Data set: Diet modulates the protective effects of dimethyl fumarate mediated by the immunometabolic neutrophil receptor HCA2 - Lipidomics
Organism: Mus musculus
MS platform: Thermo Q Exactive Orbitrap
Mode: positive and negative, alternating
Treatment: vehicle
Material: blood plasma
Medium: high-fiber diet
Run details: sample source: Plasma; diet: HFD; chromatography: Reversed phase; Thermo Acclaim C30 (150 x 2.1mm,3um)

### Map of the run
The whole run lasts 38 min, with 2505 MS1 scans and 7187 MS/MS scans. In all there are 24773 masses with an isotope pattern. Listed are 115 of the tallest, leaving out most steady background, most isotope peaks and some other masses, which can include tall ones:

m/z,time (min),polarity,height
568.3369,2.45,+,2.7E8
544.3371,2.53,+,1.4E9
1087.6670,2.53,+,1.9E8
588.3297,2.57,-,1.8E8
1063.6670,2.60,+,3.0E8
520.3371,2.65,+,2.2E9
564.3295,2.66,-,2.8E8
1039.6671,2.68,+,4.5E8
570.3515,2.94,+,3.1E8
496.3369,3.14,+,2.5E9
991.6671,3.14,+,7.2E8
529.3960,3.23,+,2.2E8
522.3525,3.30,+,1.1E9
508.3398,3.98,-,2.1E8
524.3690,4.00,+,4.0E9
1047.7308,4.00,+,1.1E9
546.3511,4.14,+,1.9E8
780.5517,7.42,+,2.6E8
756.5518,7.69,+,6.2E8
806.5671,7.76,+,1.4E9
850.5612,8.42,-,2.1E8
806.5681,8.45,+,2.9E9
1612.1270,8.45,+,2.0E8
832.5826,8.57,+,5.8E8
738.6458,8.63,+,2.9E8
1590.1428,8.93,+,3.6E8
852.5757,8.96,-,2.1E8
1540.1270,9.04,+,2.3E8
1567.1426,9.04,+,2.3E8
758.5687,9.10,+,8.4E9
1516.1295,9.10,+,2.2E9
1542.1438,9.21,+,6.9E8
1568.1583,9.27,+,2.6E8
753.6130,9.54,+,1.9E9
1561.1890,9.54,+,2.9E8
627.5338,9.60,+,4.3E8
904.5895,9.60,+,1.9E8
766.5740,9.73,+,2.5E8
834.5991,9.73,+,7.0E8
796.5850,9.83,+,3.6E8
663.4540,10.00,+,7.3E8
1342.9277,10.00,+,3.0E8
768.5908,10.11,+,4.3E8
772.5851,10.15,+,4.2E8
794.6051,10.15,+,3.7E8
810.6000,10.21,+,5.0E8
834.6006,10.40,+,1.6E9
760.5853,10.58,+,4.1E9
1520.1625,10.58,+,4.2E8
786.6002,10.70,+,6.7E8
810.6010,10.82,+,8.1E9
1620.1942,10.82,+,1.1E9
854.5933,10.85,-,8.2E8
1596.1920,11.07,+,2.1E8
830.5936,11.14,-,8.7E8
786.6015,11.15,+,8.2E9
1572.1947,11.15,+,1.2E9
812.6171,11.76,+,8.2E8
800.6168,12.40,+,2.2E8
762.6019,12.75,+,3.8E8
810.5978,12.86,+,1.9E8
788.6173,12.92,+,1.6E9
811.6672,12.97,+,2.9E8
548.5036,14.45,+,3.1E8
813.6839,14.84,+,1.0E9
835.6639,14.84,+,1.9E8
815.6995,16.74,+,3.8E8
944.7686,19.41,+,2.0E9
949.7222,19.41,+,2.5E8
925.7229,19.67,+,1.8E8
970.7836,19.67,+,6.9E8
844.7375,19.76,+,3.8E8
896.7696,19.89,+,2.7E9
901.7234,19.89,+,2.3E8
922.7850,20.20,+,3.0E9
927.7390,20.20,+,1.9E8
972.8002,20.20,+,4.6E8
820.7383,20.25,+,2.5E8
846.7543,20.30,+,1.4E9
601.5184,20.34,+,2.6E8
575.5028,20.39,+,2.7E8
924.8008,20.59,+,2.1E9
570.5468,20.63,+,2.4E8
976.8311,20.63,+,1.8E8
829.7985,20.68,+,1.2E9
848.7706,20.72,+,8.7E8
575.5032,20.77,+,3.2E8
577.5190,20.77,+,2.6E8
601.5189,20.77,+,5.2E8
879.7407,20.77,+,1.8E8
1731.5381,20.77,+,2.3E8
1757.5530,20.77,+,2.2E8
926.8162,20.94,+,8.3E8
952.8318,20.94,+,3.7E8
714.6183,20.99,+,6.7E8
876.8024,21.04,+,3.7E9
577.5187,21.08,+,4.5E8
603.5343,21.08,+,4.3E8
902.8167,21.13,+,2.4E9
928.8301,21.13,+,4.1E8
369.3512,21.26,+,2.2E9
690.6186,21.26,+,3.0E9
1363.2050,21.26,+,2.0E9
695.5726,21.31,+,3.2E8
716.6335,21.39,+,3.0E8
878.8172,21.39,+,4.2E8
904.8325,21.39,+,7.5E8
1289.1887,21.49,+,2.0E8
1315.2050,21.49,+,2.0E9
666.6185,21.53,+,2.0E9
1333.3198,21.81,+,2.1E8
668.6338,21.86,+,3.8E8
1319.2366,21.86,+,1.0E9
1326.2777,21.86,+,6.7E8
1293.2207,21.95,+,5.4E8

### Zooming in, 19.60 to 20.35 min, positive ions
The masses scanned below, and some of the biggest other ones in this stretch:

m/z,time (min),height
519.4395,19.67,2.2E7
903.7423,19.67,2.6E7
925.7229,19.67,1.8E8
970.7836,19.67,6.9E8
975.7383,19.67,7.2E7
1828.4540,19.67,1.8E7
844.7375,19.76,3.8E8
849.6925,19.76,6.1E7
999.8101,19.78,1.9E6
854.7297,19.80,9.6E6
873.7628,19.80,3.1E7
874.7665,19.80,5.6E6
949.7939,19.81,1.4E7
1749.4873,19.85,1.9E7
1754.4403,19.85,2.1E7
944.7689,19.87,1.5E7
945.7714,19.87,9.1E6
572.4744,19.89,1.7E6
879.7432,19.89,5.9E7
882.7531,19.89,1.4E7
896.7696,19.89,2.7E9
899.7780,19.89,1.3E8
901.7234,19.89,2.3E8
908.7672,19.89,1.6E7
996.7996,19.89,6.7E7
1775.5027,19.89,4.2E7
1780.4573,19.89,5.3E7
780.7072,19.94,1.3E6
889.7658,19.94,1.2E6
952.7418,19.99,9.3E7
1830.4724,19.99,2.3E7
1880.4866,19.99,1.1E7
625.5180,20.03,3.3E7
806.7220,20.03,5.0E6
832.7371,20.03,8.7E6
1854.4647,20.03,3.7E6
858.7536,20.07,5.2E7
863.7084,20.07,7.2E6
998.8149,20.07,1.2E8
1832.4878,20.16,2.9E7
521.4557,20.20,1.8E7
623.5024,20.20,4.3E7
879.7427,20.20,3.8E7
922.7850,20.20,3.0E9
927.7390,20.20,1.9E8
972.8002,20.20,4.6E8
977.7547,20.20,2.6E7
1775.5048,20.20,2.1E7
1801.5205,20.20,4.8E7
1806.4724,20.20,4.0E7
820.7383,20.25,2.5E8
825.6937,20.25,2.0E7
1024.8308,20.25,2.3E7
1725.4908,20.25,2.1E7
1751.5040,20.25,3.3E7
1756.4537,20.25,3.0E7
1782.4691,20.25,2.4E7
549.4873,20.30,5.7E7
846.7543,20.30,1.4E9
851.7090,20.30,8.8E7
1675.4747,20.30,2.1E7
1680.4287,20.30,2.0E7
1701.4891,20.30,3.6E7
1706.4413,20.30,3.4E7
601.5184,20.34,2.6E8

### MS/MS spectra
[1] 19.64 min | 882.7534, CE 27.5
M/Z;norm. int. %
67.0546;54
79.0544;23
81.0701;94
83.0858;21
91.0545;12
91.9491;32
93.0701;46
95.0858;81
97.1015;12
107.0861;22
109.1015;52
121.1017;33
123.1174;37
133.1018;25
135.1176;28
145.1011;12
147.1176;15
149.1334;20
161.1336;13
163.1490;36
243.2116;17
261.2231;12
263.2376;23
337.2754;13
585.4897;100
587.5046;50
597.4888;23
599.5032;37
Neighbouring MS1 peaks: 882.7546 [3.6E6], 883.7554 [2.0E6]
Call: [M+NH4]+ of TG 53:6, C56H96O6 (rule-based lipid annotation).
Peak formulas, by exact mass:
  599.5032 = C39H67O4+
  597.4888 = C39H65O4+
  587.5046 = C38H67O4+
  585.4897 = C38H65O4+
  337.2754 = C21H37O3+
  263.2376 = C18H31O+
  261.2231 = C18H29O+
  243.2116 = C18H27+
  163.1490 = C12H19+
  161.1336 = C12H17+
  149.1334 = C11H17+
  147.1176 = C11H15+
  145.1011 = C11H13+
  135.1176 = C10H15+
  133.1018 = C10H13+
  123.1174 = C9H15+
  121.1017 = C9H13+
  109.1015 = C8H13+
  107.0861 = C8H11+
  97.1015 = C7H13+
  95.0858 = C7H11+
  93.0701 = C7H9+
  91.0545 = C7H7+
  83.0858 = C6H11+
  81.0701 = C6H9+
  79.0544 = C6H7+
  67.0546 = C5H7+

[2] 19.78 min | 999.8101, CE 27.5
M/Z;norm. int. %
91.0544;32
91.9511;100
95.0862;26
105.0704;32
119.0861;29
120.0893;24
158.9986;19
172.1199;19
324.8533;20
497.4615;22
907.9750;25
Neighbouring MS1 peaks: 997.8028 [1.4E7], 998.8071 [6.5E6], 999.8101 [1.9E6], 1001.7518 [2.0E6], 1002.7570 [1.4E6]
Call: Tentative composition C64H107N2O6+. This ion alone may not settle the call.
Peak formulas, by exact mass:
  119.0861 = C9H11+
  105.0704 = C8H9+
  95.0862 = C7H11+
  91.0544 = C7H7+

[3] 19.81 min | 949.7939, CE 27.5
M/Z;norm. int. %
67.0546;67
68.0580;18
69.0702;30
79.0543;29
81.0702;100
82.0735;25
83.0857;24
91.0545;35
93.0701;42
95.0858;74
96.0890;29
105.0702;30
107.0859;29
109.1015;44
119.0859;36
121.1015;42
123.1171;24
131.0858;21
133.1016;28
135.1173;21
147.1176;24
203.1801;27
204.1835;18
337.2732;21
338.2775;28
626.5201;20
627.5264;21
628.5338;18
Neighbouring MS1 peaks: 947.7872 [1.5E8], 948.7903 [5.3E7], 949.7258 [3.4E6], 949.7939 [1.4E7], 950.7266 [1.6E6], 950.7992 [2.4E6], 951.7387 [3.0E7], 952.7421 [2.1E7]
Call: The ion is C60H105N2O6+. This ion alone may not settle the call.
Peak formulas, by exact mass:
  628.5338 = C40H70NO4+
  627.5264 = C40H69NO4+•
  626.5201 = C40H68NO4+
  203.1801 = C15H23+
  147.1176 = C11H15+
  135.1173 = C10H15+
  133.1016 = C10H13+
  131.0858 = C10H11+
  123.1171 = C9H15+
  121.1015 = C9H13+
  119.0859 = C9H11+
  109.1015 = C8H13+
  107.0859 = C8H11+
  105.0702 = C8H9+
  95.0858 = C7H11+
  93.0701 = C7H9+
  91.0545 = C7H7+
  83.0857 = C6H11+
  81.0702 = C6H9+
  79.0543 = C6H7+
  69.0702 = C5H9+
  67.0546 = C5H7+

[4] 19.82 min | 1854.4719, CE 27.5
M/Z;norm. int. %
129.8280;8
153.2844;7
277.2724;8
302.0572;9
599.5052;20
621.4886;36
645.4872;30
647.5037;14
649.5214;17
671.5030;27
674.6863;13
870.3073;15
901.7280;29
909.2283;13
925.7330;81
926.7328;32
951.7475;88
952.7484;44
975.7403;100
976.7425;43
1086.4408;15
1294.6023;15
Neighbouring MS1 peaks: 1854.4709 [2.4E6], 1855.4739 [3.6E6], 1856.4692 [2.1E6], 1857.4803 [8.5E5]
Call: Tentative composition C122H197O12+. This ion alone may not settle the call. Some main peaks are unassigned, so the spectrum may be mixed.

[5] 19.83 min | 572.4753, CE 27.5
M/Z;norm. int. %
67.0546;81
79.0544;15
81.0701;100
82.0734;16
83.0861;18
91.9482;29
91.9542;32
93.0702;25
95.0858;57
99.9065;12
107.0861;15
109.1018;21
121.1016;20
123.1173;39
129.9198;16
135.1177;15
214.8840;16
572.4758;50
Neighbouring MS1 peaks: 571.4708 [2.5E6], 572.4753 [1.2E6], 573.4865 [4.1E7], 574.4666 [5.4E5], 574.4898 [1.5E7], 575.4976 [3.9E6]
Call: By mass alone: 135.1177 C10H15+, 123.1173 C9H15+, 121.1016 C9H13+, 109.1018 C8H13+, 107.0861 C8H11+, 95.0858 C7H11+, 93.0702 C7H9+, 83.0861 C6H11+, 81.0701 C6H9+, 79.0544 C6H7+, 67.0546 C5H7+.

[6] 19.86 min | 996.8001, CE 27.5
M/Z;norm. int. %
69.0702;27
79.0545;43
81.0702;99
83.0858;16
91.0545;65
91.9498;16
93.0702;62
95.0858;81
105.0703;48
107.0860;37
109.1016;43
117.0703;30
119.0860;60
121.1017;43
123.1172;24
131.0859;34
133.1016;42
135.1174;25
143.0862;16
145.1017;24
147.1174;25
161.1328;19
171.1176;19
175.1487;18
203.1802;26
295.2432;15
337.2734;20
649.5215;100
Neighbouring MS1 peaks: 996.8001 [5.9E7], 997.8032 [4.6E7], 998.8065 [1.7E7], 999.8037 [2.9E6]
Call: Tentative composition C65H106NO6+.
Peak formulas, by exact mass:
  649.5215 = C43H69O4+
  337.2734 = C21H37O3+
  295.2432 = C22H31+
  203.1802 = C15H23+
  175.1487 = C13H19+
  171.1176 = C13H15+
  161.1328 = C12H17+
  147.1174 = C11H15+
  145.1017 = C11H13+
  143.0862 = C11H11+
  135.1174 = C10H15+
  133.1016 = C10H13+
  131.0859 = C10H11+
  123.1172 = C9H15+
  121.1017 = C9H13+
  119.0860 = C9H11+
  117.0703 = C9H9+
  109.1016 = C8H13+
  107.0860 = C8H11+
  105.0703 = C8H9+
  95.0858 = C7H11+
  93.0702 = C7H9+
  91.0545 = C7H7+
  83.0858 = C6H11+
  81.0702 = C6H9+
  79.0545 = C6H7+
  69.0702 = C5H9+

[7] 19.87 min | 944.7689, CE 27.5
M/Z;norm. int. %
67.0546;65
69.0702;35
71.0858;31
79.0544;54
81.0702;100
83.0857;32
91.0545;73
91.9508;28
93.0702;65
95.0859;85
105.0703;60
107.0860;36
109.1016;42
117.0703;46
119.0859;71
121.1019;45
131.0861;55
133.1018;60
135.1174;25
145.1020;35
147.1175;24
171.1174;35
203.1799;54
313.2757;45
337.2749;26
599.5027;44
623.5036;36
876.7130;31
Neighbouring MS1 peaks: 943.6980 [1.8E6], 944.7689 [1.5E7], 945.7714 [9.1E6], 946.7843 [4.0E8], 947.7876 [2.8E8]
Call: Tentative composition C61H102NO6+. Class: Glycerolipids. This scan alone may not settle the call.
Peak formulas, by exact mass:
  876.7130 = C56H94NO6+ loss of C5H8
  623.5036 = C41H67O4+
  599.5027 = C39H67O4+
  337.2749 = C21H37O3+
  313.2757 = C19H37O3+
  203.1799 = C15H23+
  171.1174 = C13H15+
  147.1175 = C11H15+
  145.1020 = C11H13+
  135.1174 = C10H15+
  133.1018 = C10H13+
  131.0861 = C10H11+
  121.1019 = C9H13+
  119.0859 = C9H11+
  117.0703 = C9H9+
  109.1016 = C8H13+
  107.0860 = C8H11+
  105.0703 = C8H9+
  95.0859 = C7H11+
  93.0702 = C7H9+
  91.0545 = C7H7+
  83.0857 = C6H11+
  81.0702 = C6H9+
  79.0544 = C6H7+
  71.0858 = C5H11+
  69.0702 = C5H9+
  67.0546 = C5H7+

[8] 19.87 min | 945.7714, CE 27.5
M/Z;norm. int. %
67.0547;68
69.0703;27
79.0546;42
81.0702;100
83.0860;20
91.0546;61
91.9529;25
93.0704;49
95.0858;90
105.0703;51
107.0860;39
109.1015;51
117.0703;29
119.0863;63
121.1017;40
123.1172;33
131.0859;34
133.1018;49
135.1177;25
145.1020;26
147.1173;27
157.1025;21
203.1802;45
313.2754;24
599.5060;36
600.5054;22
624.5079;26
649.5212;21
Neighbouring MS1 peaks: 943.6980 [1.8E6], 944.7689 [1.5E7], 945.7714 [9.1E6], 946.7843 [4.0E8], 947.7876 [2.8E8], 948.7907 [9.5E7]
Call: Tentative composition C61H102NO6+.

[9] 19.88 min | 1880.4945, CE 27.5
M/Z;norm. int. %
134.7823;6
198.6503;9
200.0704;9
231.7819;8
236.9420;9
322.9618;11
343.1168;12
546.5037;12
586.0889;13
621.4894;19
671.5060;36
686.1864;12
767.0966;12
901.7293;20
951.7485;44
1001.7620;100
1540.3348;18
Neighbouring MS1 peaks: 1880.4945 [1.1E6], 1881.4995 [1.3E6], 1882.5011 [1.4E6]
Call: Tentative composition C122H200NaO12+. This ion alone may not settle the call. Some main peaks are unassigned, so the spectrum may be mixed.

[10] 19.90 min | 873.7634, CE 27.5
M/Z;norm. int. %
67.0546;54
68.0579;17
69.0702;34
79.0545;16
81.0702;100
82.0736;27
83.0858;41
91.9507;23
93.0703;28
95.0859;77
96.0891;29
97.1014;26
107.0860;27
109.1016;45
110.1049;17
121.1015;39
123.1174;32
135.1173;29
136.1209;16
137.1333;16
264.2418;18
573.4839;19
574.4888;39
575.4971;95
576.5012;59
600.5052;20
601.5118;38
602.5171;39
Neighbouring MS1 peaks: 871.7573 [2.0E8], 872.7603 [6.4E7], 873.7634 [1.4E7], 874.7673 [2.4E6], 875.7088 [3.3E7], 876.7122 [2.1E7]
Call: The ion is C54H101N2O6+. This ion alone may not settle the call.
Peak formulas, by exact mass:
  602.5171 = C38H68NO4+
  601.5118 = C38H67NO4+•
  600.5052 = C38H66NO4+
  576.5012 = C36H66NO4+
  575.4971 = C32H67N2O6+
  574.4888 = C36H64NO4+
  573.4839 = C32H65N2O6+
  137.1333 = C10H17+
  135.1173 = C10H15+
  123.1174 = C9H15+
  121.1015 = C9H13+
  109.1016 = C8H13+
  107.0860 = C8H11+
  97.1014 = C7H13+
  95.0859 = C7H11+
  93.0703 = C7H9+
  83.0858 = C6H11+
  81.0702 = C6H9+
  79.0545 = C6H7+
  69.0702 = C5H9+
  67.0546 = C5H7+

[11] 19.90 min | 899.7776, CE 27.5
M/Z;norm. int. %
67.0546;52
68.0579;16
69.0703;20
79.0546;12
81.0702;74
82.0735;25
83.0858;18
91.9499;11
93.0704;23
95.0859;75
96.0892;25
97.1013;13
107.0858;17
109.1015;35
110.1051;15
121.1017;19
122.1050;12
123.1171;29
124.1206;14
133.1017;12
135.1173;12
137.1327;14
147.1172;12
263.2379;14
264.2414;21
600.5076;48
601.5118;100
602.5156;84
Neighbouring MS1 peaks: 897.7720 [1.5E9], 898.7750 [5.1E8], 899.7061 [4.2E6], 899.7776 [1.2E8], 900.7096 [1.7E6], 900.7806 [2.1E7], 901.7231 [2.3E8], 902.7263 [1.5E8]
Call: The ion is C56H103N2O6+. This ion alone may not settle the call.
Peak formulas, by exact mass:
  602.5156 = C38H68NO4+
  601.5118 = C38H67NO4+•
  263.2379 = C18H31O+
  147.1172 = C11H15+
  137.1327 = C10H17+
  135.1173 = C10H15+
  133.1017 = C10H13+
  123.1171 = C9H15+
  121.1017 = C9H13+
  109.1015 = C8H13+
  107.0858 = C8H11+
  97.1013 = C7H13+
  95.0859 = C7H11+
  93.0704 = C7H9+
  83.0858 = C6H11+
  81.0702 = C6H9+
  79.0546 = C6H7+
  69.0703 = C5H9+
  67.0546 = C5H7+

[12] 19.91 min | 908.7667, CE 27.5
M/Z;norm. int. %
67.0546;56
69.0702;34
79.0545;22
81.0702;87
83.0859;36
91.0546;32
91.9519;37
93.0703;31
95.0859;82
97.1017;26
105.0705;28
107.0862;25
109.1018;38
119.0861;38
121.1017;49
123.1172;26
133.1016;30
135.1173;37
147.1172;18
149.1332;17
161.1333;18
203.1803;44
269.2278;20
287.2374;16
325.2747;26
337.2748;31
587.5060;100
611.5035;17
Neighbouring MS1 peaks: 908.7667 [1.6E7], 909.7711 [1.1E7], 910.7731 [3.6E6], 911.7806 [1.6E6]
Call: [M+NH4]+ of TG 55:7, C58H98O6 (rule-based lipid annotation).
Peak formulas, by exact mass:
  611.5035 = C40H67O4+
  587.5060 = C38H67O4+
  337.2748 = C21H37O3+
  325.2747 = C20H37O3+
  287.2374 = C20H31O+
  269.2278 = C20H29+
  203.1803 = C15H23+
  161.1333 = C12H17+
  149.1332 = C11H17+
  147.1172 = C11H15+
  135.1173 = C10H15+
  133.1016 = C10H13+
  123.1172 = C9H15+
  121.1017 = C9H13+
  119.0861 = C9H11+
  109.1018 = C8H13+
  107.0862 = C8H11+
  105.0705 = C8H9+
  97.1017 = C7H13+
  95.0859 = C7H11+
  93.0703 = C7H9+
  91.0546 = C7H7+
  83.0859 = C6H11+
  81.0702 = C6H9+
  79.0545 = C6H7+
  69.0702 = C5H9+
  67.0546 = C5H7+

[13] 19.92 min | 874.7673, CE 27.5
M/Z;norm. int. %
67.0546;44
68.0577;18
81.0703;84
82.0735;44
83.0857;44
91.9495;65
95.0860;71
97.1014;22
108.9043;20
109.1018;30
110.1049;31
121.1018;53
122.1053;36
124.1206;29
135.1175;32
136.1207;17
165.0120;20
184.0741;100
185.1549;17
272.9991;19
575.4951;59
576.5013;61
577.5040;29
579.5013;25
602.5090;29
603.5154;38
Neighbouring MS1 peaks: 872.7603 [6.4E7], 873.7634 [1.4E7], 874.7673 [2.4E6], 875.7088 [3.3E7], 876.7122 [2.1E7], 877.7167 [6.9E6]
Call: Level 3: PC O-43:0 | C51H104NO7P | [M+H]+. Sum composition; the individual chains are not resolved.
Peak formulas, by exact mass:
  603.5154 = C35H72O5P+
  185.1549 = C11H21O2+
  184.0741 = C5H15NO4P+
  135.1175 = C10H15+
  121.1018 = C9H13+
  109.1018 = C8H13+
  97.1014 = C7H13+
  95.0860 = C7H11+
  83.0857 = C6H11+
  81.0703 = C6H9+
  67.0546 = C5H7+

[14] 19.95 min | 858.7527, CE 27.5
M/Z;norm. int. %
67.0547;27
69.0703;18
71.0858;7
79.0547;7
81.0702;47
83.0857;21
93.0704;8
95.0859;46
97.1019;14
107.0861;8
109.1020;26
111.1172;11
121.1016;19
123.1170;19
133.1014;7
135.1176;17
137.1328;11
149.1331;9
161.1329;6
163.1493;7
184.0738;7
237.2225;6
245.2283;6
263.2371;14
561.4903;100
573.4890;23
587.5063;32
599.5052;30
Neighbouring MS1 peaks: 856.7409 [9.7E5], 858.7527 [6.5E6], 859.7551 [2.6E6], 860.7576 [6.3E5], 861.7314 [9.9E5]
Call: triacylglycerol; TG 51:4; C54H96O6; [M+NH4]+.
Peak formulas, by exact mass:
  599.5052 = C39H67O4+
  587.5063 = C38H67O4+
  573.4890 = C37H65O4+
  561.4903 = C36H65O4+
  263.2371 = C18H31O+
  245.2283 = C18H29+
  237.2225 = C16H29O+
  163.1493 = C12H19+
  161.1329 = C12H17+
  149.1331 = C11H17+
  137.1328 = C10H17+
  135.1176 = C10H15+
  133.1014 = C10H13+
  123.1170 = C9H15+
  121.1016 = C9H13+
  111.1172 = C8H15+
  109.1020 = C8H13+
  107.0861 = C8H11+
  97.1019 = C7H13+
  95.0859 = C7H11+
  93.0704 = C7H9+
  83.0857 = C6H11+
  81.0702 = C6H9+
  79.0547 = C6H7+
  71.0858 = C5H11+
  69.0703 = C5H9+
  67.0547 = C5H7+

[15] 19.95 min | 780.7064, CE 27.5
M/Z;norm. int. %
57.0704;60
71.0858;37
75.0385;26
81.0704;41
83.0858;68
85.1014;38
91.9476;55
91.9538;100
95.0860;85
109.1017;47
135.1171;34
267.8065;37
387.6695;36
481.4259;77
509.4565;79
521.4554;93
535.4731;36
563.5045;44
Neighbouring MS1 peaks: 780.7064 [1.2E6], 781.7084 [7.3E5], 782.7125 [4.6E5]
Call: Lipid: TG 45:1 (C48H90O6, [M+NH4]+).
Peak formulas, by exact mass:
  563.5045 = C36H67O4+
  535.4731 = C34H63O4+
  521.4554 = C33H61O4+
  509.4565 = C32H61O4+
  481.4259 = C30H57O4+
  135.1171 = C10H15+
  109.1017 = C8H13+
  95.0860 = C7H11+
  85.1014 = C6H13+
  83.0858 = C6H11+
  81.0704 = C6H9+
  71.0858 = C5H11+
  57.0704 = C4H9+

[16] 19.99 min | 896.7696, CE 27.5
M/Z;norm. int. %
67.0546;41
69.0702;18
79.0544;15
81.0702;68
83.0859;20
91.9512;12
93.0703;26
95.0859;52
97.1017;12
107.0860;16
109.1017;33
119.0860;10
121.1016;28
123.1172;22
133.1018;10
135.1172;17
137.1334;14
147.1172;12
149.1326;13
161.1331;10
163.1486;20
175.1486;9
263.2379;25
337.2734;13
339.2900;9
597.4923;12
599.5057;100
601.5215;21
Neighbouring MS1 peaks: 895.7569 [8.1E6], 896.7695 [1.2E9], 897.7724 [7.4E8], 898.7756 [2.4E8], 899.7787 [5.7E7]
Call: Lipid: TG 54:6 (C57H98O6, [M+NH4]+). Sum composition; the individual chains are not resolved.
Peak formulas, by exact mass:
  601.5215 = C39H69O4+
  599.5057 = C39H67O4+
  597.4923 = C39H65O4+
  339.2900 = C21H39O3+
  337.2734 = C21H37O3+
  263.2379 = C18H31O+
  175.1486 = C13H19+
  163.1486 = C12H19+
  161.1331 = C12H17+
  149.1326 = C11H17+
  147.1172 = C11H15+
  137.1334 = C10H17+
  135.1172 = C10H15+
  133.1018 = C10H13+
  123.1172 = C9H15+
  121.1016 = C9H13+
  119.0860 = C9H11+
  109.1017 = C8H13+
  107.0860 = C8H11+
  97.1017 = C7H13+
  95.0859 = C7H11+
  93.0703 = C7H9+
  83.0859 = C6H11+
  81.0702 = C6H9+
  79.0544 = C6H7+
  69.0702 = C5H9+
  67.0546 = C5H7+

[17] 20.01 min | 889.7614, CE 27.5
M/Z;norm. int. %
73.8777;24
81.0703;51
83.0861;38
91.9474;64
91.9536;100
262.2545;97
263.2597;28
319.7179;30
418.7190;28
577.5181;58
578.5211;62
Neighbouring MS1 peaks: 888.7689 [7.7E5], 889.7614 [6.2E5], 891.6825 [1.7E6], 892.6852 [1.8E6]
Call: By mass alone: 83.0861 C6H11+, 81.0703 C6H9+.

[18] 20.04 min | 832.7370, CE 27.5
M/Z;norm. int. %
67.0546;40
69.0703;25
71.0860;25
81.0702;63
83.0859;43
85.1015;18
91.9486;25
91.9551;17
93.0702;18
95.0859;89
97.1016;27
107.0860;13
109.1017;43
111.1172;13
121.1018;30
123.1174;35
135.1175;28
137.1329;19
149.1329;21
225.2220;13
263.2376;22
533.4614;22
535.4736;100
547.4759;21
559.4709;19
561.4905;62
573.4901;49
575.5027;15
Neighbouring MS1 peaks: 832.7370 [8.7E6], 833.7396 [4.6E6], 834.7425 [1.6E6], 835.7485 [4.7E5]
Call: triacylglycerol; TG 49:3; C52H94O6; [M+NH4]+.
Peak formulas, by exact mass:
  575.5027 = C37H67O4+
  573.4901 = C37H65O4+
  561.4905 = C36H65O4+
  559.4709 = C36H63O4+
  547.4759 = C35H63O4+
  535.4736 = C34H63O4+
  533.4614 = C34H61O4+
  263.2376 = C18H31O+
  225.2220 = C15H29O+
  149.1329 = C11H17+
  137.1329 = C10H17+
  135.1175 = C10H15+
  123.1174 = C9H15+
  121.1018 = C9H13+
  111.1172 = C8H15+
  109.1017 = C8H13+
  107.0860 = C8H11+
  97.1016 = C7H13+
  95.0859 = C7H11+
  93.0702 = C7H9+
  85.1015 = C6H13+
  83.0859 = C6H11+
  81.0702 = C6H9+
  71.0860 = C5H11+
  69.0703 = C5H9+
  67.0546 = C5H7+

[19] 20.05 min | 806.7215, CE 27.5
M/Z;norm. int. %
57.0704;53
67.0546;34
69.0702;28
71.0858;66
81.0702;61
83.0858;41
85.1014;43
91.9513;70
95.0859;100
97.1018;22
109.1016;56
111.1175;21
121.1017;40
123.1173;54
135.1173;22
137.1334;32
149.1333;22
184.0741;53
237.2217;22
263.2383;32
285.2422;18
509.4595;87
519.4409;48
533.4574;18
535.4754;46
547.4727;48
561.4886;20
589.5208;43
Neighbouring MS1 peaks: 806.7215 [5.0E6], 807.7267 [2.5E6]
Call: [M+NH4]+ of TG 47:2, C50H92O6 (rule-based lipid annotation). Only the total of carbons and double bonds is known.
Peak formulas, by exact mass:
  589.5208 = C38H69O4+
  561.4886 = C36H65O4+
  547.4727 = C35H63O4+
  535.4754 = C34H63O4+
  533.4574 = C34H61O4+
  519.4409 = C33H59O4+
  509.4595 = C32H61O4+
  285.2422 = C17H33O3+
  263.2383 = C18H31O+
  237.2217 = C16H29O+
  149.1333 = C11H17+
  137.1334 = C10H17+
  135.1173 = C10H15+
  123.1173 = C9H15+
  121.1017 = C9H13+
  111.1175 = C8H15+
  109.1016 = C8H13+
  97.1018 = C7H13+
  95.0859 = C7H11+
  85.1014 = C6H13+
  83.0858 = C6H11+
  81.0702 = C6H9+
  71.0858 = C5H11+
  69.0702 = C5H9+
  67.0546 = C5H7+
  57.0704 = C4H9+

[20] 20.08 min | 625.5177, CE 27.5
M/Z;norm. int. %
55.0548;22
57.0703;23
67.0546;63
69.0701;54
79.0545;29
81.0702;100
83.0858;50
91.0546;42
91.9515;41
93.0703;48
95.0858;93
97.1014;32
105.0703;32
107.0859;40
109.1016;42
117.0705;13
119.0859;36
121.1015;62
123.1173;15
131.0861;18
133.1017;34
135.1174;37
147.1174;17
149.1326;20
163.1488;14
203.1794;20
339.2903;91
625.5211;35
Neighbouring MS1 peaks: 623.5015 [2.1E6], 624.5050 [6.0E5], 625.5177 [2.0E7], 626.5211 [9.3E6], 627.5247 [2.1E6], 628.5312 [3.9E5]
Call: The ion is C41H69O4+.
Peak formulas, by exact mass:
  625.5211 = precursor
  339.2903 = C21H39O3+
  203.1794 = C15H23+
  163.1488 = C12H19+
  149.1326 = C11H17+
  147.1174 = C11H15+
  135.1174 = C10H15+
  133.1017 = C10H13+
  131.0861 = C10H11+
  123.1173 = C9H15+
  121.1015 = C9H13+
  119.0859 = C9H11+
  117.0705 = C9H9+
  109.1016 = C8H13+
  107.0859 = C8H11+
  105.0703 = C8H9+
  97.1014 = C7H13+
  95.0858 = C7H11+
  93.0703 = C7H9+
  91.0546 = C7H7+
  83.0858 = C6H11+
  81.0702 = C6H9+
  79.0545 = C6H7+
  69.0701 = C5H9+
  67.0546 = C5H7+
  57.0703 = C4H9+
  55.0548 = C4H7+

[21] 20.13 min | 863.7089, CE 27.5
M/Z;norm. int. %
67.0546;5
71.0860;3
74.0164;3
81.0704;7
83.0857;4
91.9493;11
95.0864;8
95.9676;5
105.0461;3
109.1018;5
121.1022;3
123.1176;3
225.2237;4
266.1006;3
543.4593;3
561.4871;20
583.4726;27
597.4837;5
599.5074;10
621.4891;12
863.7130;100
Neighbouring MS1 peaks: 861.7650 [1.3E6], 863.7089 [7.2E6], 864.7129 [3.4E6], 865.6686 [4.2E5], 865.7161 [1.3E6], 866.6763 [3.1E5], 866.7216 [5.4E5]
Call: Comes out with scan 14, and together they fit one molecule, C54H96O6, as [M+NH4]+ there and [M+Na]+ here. So this ion is probably C54H96NaO6+.
Peak formulas, by exact mass:
  863.7130 = precursor
  621.4891 = C39H66NaO4+
  597.4837 = C37H66NaO4+
  543.4593 = C37H60NaO+
  225.2237 = C15H29O+
  123.1176 = C9H15+
  121.1022 = C9H13+
  109.1018 = C8H13+
  95.0864 = C7H11+
  83.0857 = C6H11+
  81.0704 = C6H9+
  71.0860 = C5H11+
  67.0546 = C5H7+

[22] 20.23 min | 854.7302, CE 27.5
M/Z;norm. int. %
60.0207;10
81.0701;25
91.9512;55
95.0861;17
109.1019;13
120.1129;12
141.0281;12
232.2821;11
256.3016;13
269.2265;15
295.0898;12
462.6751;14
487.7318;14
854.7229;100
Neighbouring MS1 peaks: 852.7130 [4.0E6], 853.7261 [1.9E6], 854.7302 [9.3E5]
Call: Tentative composition C55H97O6+. What was isolated is the M+1 isotope of that ion.

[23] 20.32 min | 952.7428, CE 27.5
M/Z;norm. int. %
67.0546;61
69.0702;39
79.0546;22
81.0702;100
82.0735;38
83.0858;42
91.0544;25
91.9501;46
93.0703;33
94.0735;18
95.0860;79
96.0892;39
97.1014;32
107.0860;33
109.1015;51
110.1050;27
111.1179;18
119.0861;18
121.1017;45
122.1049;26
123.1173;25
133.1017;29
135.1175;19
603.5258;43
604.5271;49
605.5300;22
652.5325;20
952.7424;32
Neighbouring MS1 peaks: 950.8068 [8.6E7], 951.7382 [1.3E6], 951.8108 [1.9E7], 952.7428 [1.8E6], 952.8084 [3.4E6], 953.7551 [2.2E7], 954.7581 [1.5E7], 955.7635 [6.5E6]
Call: By mass alone: 135.1175 C10H15+, 133.1017 C10H13+, 123.1173 C9H15+, 121.1017 C9H13+, 119.0861 C9H11+, 111.1179 C8H15+, 109.1015 C8H13+, 107.0860 C8H11+, 97.1014 C7H13+, 95.0860 C7H11+, 93.0703 C7H9+, 91.0544 C7H7+, 83.0858 C6H11+, 81.0702 C6H9+, 79.0546 C6H7+, 69.0702 C5H9+, 67.0546 C5H7+. Commonly read as 91.0544 (benzyl or tropylium), though other structures fit. The spectrum may be mixed.

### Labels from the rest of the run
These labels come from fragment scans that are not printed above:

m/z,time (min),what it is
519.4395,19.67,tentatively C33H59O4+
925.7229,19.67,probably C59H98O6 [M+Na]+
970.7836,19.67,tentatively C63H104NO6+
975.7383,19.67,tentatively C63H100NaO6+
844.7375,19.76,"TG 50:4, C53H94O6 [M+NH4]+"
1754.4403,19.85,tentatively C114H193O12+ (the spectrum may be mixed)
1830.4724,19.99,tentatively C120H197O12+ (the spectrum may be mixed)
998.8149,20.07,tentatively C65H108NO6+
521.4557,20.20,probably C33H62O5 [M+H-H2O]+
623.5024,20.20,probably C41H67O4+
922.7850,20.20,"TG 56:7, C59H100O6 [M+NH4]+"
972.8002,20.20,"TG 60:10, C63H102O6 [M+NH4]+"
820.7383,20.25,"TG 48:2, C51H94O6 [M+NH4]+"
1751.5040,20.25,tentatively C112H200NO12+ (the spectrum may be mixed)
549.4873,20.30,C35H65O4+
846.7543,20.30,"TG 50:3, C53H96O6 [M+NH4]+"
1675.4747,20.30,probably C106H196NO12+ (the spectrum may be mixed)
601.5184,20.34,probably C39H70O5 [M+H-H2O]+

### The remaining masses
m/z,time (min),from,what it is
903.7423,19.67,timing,probably [M+H]+ of the molecule that gives 925.7229 (C59H98O6)
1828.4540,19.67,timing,probably [2M+Na]+ of the molecule that gives 925.7229 (C59H98O6)
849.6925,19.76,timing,probably [M+Na]+ of the molecule that gives 844.7375 (TG 50:4)
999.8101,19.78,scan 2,tentatively C64H107N2O6+
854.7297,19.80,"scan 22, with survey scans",probably an isotope peak of 853.7271
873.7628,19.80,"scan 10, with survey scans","probably an isotope peak of 870.7536, and not the ion that its scan alone suggests"
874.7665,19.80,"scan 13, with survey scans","probably an isotope peak of 870.7536, and not the ion that its scan alone suggests"
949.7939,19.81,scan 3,probably C60H105N2O6+
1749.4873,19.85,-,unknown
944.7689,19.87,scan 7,tentatively C61H102NO6+
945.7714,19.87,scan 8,perhaps an isotope peak of C61H102NO6+
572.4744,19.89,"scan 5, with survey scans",probably an isotope peak of 571.4705
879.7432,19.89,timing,probably [M+H]+ of the molecule that gives 896.7696 (TG 54:6)
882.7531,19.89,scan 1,"TG 53:6, C56H96O6 [M+NH4]+"
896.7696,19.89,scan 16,"TG 54:6, C57H98O6 [M+NH4]+"
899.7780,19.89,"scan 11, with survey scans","probably an isotope peak of 896.7696, and not the ion that its scan alone suggests"
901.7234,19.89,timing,probably [M+Na]+ of the molecule that gives 896.7696 (TG 54:6)
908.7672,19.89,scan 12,"TG 55:7, C58H98O6 [M+NH4]+"
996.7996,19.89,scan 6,tentatively C65H106NO6+
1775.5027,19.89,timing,probably [2M+NH4]+ of the molecule that gives 896.7696 (TG 54:6)
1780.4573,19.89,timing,probably [2M+Na]+ of the molecule that gives 896.7696 (TG 54:6)
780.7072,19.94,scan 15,"TG 45:1, C48H90O6 [M+NH4]+"
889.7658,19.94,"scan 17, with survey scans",probably an isotope peak of 888.7664
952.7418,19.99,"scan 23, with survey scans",probably an isotope peak of 951.7385
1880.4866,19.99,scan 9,tentatively C122H200NaO12+ (the spectrum may be mixed)
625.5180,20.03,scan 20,C41H69O4+
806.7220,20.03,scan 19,"TG 47:2, C50H92O6 [M+NH4]+"
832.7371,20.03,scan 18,"TG 49:3, C52H94O6 [M+NH4]+"
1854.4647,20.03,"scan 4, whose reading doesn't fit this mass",unknown
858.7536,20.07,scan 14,"TG 51:4, C54H96O6 [M+NH4]+"
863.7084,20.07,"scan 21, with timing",probably [M+Na]+ of the molecule that gives 858.7536 (TG 51:4)
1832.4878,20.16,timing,probably [2M+Na]+ of the molecule that gives 922.7850 (TG 56:7)
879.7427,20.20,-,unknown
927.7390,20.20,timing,probably [M+Na]+ of the molecule that gives 922.7850 (TG 56:7)
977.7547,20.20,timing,probably [M+Na]+ of the molecule that gives 972.8002 (TG 60:10)
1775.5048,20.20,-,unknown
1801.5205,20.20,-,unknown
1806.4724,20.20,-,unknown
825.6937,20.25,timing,probably [M+Na]+ of the molecule that gives 820.7383 (TG 48:2)
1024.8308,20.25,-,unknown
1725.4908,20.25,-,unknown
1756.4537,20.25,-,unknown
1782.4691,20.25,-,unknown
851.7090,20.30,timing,probably [M+Na]+ of the molecule that gives 846.7543 (TG 50:3)
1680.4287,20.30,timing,probably [2M+Na]+ of the molecule that gives 846.7543 (TG 50:3)
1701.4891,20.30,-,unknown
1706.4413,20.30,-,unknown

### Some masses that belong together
- At 19.67 min, 3 masses probably come from one molecule, C59H98O6: 925.7229 [M+Na]+, 903.7423 [M+H]+ and 1828.4540 [2M+Na]+.
- At 19.76 min, 2 masses probably come from one molecule, TG 50:4 (C53H94O6): 844.7375 [M+NH4]+ and 849.6925 [M+Na]+.
- At 19.89 min, 5 masses probably come from one molecule, TG 54:6 (C57H98O6): 896.7696 [M+NH4]+, 879.7432 [M+H]+, 901.7234 [M+Na]+, 1780.4573 [2M+Na]+ and 1775.5027 [2M+NH4]+.
- At 20.07 min, 2 masses probably come from one molecule, TG 51:4 (C54H96O6): 858.7536 [M+NH4]+ and 863.7084 [M+Na]+.
- At 20.20 min, 3 masses probably come from one molecule, TG 56:7 (C59H100O6): 922.7850 [M+NH4]+, 927.7390 [M+Na]+ and 1832.4878 [2M+Na]+.
- At 20.20 min, 2 masses probably come from one molecule, TG 60:10 (C63H102O6): 972.8002 [M+NH4]+ and 977.7547 [M+Na]+.
- At 20.25 min, 2 masses probably come from one molecule, TG 48:2 (C51H94O6): 820.7383 [M+NH4]+ and 825.6937 [M+Na]+.
- At 20.30 min, 3 masses probably come from one molecule, TG 50:3 (C53H96O6): 846.7543 [M+NH4]+, 851.7090 [M+Na]+ and 1680.4287 [2M+Na]+.